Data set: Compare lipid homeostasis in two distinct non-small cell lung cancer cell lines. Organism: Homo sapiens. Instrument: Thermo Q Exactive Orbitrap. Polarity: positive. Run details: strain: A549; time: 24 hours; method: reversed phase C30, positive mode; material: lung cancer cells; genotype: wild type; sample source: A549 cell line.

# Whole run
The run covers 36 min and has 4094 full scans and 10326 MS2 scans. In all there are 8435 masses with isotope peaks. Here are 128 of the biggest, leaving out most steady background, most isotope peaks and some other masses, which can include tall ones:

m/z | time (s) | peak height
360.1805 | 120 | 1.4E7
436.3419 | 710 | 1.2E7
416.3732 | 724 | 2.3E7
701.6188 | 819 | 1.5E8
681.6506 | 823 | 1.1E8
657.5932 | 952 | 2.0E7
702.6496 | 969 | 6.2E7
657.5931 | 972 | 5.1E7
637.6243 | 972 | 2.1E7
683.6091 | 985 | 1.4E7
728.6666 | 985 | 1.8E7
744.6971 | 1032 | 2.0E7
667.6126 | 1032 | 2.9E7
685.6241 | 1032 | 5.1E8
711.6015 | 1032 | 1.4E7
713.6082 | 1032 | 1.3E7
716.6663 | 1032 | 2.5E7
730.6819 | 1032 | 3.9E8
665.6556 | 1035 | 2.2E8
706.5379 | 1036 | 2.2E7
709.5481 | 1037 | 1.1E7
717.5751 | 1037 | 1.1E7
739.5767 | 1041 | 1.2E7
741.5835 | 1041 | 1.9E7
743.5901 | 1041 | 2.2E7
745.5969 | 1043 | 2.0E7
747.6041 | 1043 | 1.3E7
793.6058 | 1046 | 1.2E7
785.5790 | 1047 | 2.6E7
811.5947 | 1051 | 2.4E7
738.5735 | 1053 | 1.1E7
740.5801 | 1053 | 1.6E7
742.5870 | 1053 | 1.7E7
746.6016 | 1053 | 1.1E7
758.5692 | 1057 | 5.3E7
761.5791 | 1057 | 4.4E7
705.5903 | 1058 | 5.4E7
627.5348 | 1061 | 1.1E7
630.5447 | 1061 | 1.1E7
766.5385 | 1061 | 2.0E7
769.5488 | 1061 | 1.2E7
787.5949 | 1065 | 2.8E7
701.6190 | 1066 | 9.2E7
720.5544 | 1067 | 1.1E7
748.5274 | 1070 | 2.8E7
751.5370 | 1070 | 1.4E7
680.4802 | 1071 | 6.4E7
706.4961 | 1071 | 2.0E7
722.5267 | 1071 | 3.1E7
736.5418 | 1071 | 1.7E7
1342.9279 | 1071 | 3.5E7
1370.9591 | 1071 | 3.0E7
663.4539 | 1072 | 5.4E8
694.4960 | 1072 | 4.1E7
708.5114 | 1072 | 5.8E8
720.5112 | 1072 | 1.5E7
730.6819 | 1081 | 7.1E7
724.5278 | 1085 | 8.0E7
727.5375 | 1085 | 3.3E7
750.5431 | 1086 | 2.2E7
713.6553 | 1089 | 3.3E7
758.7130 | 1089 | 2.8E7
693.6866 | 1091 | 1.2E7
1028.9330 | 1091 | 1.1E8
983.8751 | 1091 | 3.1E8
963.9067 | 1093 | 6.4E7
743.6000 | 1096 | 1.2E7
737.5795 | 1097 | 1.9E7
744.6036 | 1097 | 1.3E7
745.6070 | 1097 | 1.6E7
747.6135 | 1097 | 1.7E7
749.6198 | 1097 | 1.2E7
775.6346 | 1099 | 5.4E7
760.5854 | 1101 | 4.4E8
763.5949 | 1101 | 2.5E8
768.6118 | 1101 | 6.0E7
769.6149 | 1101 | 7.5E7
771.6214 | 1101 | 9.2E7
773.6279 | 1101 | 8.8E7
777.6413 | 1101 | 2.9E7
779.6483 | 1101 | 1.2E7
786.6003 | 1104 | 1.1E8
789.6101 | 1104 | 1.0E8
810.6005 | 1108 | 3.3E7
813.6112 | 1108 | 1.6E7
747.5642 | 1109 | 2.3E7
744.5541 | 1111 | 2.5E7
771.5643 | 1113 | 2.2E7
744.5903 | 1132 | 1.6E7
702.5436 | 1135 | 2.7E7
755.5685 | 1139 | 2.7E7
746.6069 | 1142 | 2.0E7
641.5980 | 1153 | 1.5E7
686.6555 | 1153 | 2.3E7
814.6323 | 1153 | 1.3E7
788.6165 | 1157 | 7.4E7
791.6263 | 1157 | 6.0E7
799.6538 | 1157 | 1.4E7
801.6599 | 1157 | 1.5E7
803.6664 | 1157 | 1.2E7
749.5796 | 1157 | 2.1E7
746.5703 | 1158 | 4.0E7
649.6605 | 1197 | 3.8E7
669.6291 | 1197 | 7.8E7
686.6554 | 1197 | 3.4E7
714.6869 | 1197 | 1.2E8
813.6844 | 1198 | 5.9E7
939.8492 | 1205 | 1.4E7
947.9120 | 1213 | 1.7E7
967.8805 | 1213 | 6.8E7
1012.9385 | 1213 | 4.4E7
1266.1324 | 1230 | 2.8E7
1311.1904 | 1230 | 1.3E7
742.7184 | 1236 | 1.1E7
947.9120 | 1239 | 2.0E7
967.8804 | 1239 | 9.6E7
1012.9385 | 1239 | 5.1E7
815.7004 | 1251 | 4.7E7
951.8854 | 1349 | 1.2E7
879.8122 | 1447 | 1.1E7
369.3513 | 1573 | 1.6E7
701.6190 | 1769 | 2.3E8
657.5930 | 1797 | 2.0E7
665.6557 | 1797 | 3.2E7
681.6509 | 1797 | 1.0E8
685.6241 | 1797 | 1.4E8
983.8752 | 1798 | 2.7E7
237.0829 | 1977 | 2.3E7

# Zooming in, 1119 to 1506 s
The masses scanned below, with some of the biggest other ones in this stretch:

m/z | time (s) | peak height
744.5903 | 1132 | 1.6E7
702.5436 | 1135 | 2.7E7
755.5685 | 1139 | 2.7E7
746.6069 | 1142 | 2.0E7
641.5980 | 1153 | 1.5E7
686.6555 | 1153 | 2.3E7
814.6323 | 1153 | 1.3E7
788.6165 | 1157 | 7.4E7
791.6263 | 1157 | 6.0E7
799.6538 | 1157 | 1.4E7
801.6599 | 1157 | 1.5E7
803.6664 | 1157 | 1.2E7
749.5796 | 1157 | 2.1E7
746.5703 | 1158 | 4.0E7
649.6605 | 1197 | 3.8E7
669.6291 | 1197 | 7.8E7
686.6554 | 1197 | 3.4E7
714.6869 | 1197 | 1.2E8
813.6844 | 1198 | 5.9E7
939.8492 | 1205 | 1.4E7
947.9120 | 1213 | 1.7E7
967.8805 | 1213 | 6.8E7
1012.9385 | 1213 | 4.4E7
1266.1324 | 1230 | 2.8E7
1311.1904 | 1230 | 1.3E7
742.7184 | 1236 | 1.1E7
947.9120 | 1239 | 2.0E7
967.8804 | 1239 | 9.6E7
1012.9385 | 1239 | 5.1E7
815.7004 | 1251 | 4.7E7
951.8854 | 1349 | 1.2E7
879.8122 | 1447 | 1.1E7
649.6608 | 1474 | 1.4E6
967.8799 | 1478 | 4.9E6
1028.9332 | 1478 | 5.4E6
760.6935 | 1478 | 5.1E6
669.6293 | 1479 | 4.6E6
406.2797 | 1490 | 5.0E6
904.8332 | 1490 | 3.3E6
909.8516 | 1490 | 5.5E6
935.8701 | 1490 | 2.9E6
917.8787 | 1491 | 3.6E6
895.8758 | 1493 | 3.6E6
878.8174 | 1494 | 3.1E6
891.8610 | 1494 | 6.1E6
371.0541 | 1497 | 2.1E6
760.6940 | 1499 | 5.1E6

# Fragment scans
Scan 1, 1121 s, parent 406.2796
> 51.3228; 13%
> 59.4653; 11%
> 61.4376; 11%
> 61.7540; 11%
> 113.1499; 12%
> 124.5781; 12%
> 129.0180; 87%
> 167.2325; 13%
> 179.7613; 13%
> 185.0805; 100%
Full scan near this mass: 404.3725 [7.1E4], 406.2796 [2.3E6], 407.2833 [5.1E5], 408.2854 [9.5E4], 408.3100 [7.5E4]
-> Likely formula C20H36O7 ([M+NH4]+, ion C20H40NO7+). This scan alone may not settle the call.
Peaks: 129.0180 C5H5O4+ | 185.0805 C9H13O4+
Structure candidates for C20H36O7 [M+NH4]+, most likely first: CCCCCCOC(=O)C(O)(CC(=O)OCCCC)CC(=O)OCCCC (0.25) | CCCCCCOC(=O)CC(O)(CC(=O)OCCCC)C(=O)OCCCC (in silico) (0.13) | tributyl 2-ethoxypropane-1,2,3-tricarboxylate, CCCCOC(=O)CC(CC(=O)OCCCC)(OCC)C(=O)OCCCC (0.03) | something else (0.59)

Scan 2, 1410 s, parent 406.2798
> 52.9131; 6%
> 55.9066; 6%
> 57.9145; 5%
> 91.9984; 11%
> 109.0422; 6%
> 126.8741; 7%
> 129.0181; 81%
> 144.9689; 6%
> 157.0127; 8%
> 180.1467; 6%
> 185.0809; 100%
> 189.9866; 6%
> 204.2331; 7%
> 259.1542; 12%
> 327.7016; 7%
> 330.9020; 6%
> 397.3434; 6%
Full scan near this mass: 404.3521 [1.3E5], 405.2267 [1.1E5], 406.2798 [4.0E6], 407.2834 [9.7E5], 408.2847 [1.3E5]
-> Best ion formula, uncertain: C20H40NO7+. This spectrum alone may not be enough to confirm it.
Peaks: 129.0181 C5H5O4+ | 157.0127 C6H5O5+ | 185.0809 C9H13O4+ | 259.1542 C13H23O5+ (C7H17NO2 lost)
Structure candidates for C20H36O7 [M+NH4]+, most likely first: CCCCCCOC(=O)C(O)(CC(=O)OCCCC)CC(=O)OCCCC (0.13) | CCCCCCOC(=O)CC(O)(CC(=O)OCCCC)C(=O)OCCCC (in silico) (0.07) | something else (0.80)

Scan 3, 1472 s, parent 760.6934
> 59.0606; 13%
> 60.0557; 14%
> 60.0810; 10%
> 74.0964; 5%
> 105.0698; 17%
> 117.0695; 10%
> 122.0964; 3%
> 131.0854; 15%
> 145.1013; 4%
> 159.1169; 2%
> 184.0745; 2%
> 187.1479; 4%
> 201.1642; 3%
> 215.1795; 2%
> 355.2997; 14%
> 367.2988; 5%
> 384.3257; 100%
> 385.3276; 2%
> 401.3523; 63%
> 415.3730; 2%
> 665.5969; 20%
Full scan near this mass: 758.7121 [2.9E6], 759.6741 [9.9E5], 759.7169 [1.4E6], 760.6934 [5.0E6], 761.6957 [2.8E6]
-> Small ions: 131.0854 C10H11+, 117.0695 C9H9+, 105.0698 C8H9+, 74.0964 C4H12N+, 60.0810 C3H10N+, 59.0606 C2H7N2+.

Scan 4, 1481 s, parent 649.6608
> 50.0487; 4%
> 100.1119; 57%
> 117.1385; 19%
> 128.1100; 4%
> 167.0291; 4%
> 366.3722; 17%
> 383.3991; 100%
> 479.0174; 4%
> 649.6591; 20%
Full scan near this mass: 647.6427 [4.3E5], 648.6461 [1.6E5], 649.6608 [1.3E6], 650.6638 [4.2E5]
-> [M+H]+ of C42H84N2O2; a weak lead is N-[6-(octadecanoylamino)hexyl]octadecanamide, CCCCCCCCCCCCCCCCCC(=O)NCCCCCCNC(=O)CCCCCCCCCCCCCCCCC or something close to it.
Peaks: 100.1119 C6H14N+ | 117.1385 C6H17N2+ | 366.3722 C24H48NO+ | 383.3991 C24H51N2O+ | 649.6591 C42H85N2O2+ precursor
Structure candidates for C42H84N2O2 [M+H]+, most likely first: N-[6-(octadecanoylamino)hexyl]octadecanamide, CCCCCCCCCCCCCCCCCC(=O)NCCCCCCNC(=O)CCCCCCCCCCCCCCCCC (0.37) | something else (0.63)

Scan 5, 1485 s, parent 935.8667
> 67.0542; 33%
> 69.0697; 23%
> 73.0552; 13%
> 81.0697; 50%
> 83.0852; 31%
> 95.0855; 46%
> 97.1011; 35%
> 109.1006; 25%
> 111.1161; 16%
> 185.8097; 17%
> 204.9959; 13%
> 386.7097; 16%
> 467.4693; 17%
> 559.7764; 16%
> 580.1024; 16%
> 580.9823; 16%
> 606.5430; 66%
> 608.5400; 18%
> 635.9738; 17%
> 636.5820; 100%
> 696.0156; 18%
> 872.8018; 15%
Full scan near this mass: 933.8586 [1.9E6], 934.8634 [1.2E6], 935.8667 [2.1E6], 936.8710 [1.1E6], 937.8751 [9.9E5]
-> Small ions: 111.1161 C8H15+, 109.1006 C8H13+, 97.1011 C7H13+, 95.0855 C7H11+, 83.0852 C6H11+, 81.0697 C6H9+, 69.0697 C5H9+, 67.0542 C5H7+.

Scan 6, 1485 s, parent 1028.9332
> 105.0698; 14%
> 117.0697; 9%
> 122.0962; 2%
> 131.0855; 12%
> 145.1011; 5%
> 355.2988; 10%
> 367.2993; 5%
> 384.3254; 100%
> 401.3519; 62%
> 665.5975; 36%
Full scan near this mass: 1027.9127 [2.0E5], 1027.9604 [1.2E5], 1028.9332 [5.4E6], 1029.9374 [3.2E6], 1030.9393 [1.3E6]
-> Small ions: 131.0855 C10H11+, 117.0697 C9H9+, 105.0698 C8H9+.

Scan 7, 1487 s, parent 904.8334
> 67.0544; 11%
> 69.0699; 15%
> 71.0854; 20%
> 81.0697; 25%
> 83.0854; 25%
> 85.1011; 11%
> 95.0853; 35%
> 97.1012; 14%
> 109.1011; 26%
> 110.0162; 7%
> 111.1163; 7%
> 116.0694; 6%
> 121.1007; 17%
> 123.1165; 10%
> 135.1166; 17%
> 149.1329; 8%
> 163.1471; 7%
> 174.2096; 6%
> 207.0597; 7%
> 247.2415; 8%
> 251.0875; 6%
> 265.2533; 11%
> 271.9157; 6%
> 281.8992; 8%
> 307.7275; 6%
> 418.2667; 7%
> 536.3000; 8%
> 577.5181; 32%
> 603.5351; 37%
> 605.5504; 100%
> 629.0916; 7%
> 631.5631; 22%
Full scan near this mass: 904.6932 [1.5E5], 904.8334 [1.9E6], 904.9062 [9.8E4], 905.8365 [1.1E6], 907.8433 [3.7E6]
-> Lipid: TG 54:2 (C57H106O6, [M+NH4]+).
Peaks: 67.0544 C5H7+ | 69.0699 C5H9+ | 71.0854 C5H11+ | 81.0697 C6H9+ | 83.0854 C6H11+ | 85.1011 C6H13+ | 95.0853 C7H11+ | 97.1012 C7H13+ | 109.1011 C8H13+ | 111.1163 C8H15+ | 121.1007 C9H13+ | 123.1165 C9H15+ | 135.1166 C10H15+ | 149.1329 C11H17+ | 163.1471 C12H19+ | 247.2415 C18H31+ | 265.2533 C18H33O+ | 577.5181 C37H69O4+ | 603.5351 C39H71O4+ | 605.5504 C39H73O4+ | 631.5631 C41H75O4+

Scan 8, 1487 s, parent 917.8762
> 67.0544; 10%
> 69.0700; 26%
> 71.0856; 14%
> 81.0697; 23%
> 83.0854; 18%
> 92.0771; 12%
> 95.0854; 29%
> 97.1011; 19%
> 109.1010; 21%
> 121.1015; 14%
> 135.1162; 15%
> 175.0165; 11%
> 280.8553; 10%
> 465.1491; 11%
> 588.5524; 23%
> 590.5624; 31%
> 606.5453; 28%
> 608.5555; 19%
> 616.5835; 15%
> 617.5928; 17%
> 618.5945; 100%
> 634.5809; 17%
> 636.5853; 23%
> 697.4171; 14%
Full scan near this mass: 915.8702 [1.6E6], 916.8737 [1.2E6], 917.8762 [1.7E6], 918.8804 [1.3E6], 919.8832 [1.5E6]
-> Small ions: 135.1162 C10H15+, 121.1015 C9H13+, 109.1010 C8H13+, 97.1011 C7H13+, 95.0854 C7H11+, 83.0854 C6H11+, 81.0697 C6H9+, 71.0856 C5H11+, 69.0700 C5H9+, 67.0544 C5H7+.

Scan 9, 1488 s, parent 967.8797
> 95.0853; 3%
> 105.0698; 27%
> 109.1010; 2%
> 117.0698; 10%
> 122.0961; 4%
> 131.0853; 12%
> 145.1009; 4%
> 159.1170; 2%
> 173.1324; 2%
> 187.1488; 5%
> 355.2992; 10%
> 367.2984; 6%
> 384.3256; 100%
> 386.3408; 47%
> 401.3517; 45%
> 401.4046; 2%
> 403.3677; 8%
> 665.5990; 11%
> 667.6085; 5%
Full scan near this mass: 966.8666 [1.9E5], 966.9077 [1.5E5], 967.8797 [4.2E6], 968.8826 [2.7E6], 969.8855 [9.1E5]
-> Small ions: 131.0853 C10H11+, 117.0698 C9H9+, 105.0698 C8H9+.

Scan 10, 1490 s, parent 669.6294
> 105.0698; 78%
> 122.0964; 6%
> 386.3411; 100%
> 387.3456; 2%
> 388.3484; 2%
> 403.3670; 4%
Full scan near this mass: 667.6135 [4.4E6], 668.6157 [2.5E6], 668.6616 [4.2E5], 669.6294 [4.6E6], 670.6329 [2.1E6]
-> [M+H]+ of C44H80N2O2; a weak lead is CCCCCCCCCCCCCCCCCC(=O)NCc1cccc(CNC(=O)CCCCCCCCCCCCCCCCC)c1 or something close to it.
Peaks: 105.0698 C8H9+ | 122.0964 C8H12N+ | 386.3411 C26H44NO+

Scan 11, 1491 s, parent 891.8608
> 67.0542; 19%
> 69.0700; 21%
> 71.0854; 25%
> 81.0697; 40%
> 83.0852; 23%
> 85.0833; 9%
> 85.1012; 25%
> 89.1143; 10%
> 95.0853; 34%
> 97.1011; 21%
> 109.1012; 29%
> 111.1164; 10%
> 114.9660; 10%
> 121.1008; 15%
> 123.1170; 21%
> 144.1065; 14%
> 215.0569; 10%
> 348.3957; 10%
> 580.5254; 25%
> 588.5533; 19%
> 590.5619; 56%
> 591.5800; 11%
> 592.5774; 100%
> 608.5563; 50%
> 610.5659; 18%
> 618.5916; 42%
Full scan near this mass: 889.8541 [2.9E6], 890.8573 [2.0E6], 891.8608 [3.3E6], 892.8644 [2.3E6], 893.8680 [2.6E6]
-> Small ions: 123.1170 C9H15+, 121.1008 C9H13+, 111.1164 C8H15+, 109.1012 C8H13+, 97.1011 C7H13+, 95.0853 C7H11+, 85.1012 C6H13+, 83.0852 C6H11+, 81.0697 C6H9+, 71.0854 C5H11+, 69.0700 C5H9+, 67.0542 C5H7+.

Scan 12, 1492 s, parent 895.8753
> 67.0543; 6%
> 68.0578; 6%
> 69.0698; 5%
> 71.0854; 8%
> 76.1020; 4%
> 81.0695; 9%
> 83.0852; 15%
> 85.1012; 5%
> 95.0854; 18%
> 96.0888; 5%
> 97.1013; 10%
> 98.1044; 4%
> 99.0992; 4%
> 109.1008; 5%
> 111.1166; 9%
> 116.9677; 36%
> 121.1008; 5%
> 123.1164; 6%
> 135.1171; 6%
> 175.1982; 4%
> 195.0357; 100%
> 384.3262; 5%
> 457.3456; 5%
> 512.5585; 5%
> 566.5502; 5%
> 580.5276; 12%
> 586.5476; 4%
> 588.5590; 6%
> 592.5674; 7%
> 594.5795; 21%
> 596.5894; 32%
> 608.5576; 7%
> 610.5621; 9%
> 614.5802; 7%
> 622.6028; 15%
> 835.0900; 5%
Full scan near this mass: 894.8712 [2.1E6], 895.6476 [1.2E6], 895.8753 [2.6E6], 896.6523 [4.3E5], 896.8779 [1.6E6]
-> Small ions: 135.1171 C10H15+, 123.1164 C9H15+, 111.1166 C8H15+, 109.1008 C8H13+, 97.1013 C7H13+, 95.0854 C7H11+, 85.1012 C6H13+, 83.0852 C6H11+, 81.0695 C6H9+, 71.0854 C5H11+, 69.0698 C5H9+, 67.0543 C5H7+.

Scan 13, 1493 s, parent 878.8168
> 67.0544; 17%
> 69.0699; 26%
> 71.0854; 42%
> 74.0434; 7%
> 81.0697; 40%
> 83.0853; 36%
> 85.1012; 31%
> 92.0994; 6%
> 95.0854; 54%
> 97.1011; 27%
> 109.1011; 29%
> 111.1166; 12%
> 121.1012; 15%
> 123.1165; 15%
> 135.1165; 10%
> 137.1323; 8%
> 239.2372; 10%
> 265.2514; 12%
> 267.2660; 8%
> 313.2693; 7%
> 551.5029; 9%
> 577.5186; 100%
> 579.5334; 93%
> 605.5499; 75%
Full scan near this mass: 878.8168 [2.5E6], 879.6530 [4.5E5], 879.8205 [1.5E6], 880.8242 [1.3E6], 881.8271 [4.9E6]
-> Lipid: TG 52:1 (C55H104O6, [M+NH4]+). Only the total of carbons and double bonds is known.
Peaks: 67.0544 C5H7+ | 69.0699 C5H9+ | 71.0854 C5H11+ | 81.0697 C6H9+ | 83.0853 C6H11+ | 85.1012 C6H13+ | 95.0854 C7H11+ | 97.1011 C7H13+ | 109.1011 C8H13+ | 111.1166 C8H15+ | 121.1012 C9H13+ | 123.1165 C9H15+ | 135.1165 C10H15+ | 137.1323 C10H17+ | 239.2372 C16H31O+ | 265.2514 C18H33O+ | 551.5029 C35H67O4+ | 577.5186 C37H69O4+ | 579.5334 C37H71O4+ | 605.5499 C39H73O4+

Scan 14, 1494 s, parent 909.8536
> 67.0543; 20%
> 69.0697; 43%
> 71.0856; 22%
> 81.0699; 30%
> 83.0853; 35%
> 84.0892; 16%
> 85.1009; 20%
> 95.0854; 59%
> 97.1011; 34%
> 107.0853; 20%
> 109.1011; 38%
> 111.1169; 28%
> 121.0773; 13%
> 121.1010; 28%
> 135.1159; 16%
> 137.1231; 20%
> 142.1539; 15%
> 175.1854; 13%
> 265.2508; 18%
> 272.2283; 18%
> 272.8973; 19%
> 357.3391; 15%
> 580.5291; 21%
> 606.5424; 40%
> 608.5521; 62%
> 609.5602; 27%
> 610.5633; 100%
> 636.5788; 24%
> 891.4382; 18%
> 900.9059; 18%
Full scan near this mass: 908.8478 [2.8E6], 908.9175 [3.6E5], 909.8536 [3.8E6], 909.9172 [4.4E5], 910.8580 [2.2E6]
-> Small ions: 135.1159 C10H15+, 121.1010 C9H13+, 111.1169 C8H15+, 109.1011 C8H13+, 107.0853 C8H11+, 97.1011 C7H13+, 95.0854 C7H11+, 85.1009 C6H13+, 83.0853 C6H11+, 81.0699 C6H9+, 71.0856 C5H11+, 69.0697 C5H9+, 67.0543 C5H7+.

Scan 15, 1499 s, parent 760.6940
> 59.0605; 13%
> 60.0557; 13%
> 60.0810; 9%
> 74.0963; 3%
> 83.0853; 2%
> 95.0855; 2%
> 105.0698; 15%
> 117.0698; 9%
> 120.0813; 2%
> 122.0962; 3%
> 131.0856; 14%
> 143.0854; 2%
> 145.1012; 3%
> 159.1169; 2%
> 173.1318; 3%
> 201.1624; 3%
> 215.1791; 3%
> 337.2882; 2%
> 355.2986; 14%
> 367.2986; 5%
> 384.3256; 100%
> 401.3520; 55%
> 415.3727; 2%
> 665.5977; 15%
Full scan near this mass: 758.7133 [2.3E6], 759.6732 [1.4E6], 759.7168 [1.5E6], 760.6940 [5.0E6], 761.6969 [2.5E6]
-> Small ions: 131.0856 C10H11+, 117.0698 C9H9+, 105.0698 C8H9+, 60.0810 C3H10N+, 59.0605 C2H7N2+.

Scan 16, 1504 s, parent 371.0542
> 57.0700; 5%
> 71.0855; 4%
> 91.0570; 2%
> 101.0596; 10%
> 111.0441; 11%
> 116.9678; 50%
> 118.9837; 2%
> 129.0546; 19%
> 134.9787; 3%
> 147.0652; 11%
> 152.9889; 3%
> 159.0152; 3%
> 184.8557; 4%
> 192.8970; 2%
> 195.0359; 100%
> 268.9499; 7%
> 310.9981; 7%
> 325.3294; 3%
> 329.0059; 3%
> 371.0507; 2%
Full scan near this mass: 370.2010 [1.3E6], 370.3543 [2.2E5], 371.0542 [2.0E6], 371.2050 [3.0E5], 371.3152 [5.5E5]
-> Likely metal adduct ion.

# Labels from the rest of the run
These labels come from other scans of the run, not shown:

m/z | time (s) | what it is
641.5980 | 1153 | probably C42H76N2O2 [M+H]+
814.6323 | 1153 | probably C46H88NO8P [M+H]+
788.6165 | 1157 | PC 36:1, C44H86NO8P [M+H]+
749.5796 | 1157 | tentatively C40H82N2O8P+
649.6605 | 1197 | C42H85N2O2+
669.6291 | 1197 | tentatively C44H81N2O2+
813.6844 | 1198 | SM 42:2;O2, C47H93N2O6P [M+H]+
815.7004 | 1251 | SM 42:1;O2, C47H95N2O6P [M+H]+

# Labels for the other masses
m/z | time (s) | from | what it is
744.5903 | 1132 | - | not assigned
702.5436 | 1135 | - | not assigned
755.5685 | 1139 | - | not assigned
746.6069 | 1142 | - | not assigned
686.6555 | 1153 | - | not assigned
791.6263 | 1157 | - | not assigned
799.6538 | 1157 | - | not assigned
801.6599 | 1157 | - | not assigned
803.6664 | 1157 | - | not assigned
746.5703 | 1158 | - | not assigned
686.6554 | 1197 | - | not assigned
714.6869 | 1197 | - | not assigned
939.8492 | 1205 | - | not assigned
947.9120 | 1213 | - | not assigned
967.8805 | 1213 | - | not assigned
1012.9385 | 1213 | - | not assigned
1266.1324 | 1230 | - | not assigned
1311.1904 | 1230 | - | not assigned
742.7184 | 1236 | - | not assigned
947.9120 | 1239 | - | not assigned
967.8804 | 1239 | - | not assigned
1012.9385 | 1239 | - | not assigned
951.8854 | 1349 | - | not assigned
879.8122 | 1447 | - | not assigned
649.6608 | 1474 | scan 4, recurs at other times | tentatively N-[6-(octadecanoylamino)hexyl]octadecanamide or an isomer, C42H84N2O2 [M+H]+, usually a lab contaminant (perhaps background, or a peak's tail)
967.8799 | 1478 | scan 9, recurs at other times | not assigned (perhaps background, or a peak's tail)
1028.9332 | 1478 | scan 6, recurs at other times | not assigned (perhaps background, or a peak's tail)
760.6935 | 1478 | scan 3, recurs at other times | not assigned (perhaps background, or a peak's tail)
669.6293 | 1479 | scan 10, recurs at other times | tentatively CCCCCCCCCCCCCCCCCC(=O)NCc1cccc(CNC(=O)CCCCCCCCCCCCCCCCC)c1 or an isomer, C44H80N2O2 [M+H]+, usually a lab contaminant (perhaps background, or a peak's tail)
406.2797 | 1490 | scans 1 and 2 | probably C20H36O7 [M+NH4]+
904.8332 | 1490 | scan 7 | TG 54:2, C57H106O6 [M+NH4]+
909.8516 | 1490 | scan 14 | not assigned
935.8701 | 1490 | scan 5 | not assigned
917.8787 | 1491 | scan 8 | not assigned
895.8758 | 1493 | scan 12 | not assigned
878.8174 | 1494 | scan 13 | TG 52:1, C55H104O6 [M+NH4]+
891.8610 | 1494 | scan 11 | not assigned
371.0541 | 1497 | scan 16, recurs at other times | probably a metal adduct ion (perhaps background, or a peak's tail)
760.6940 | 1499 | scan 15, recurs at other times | not assigned (perhaps background, or a peak's tail)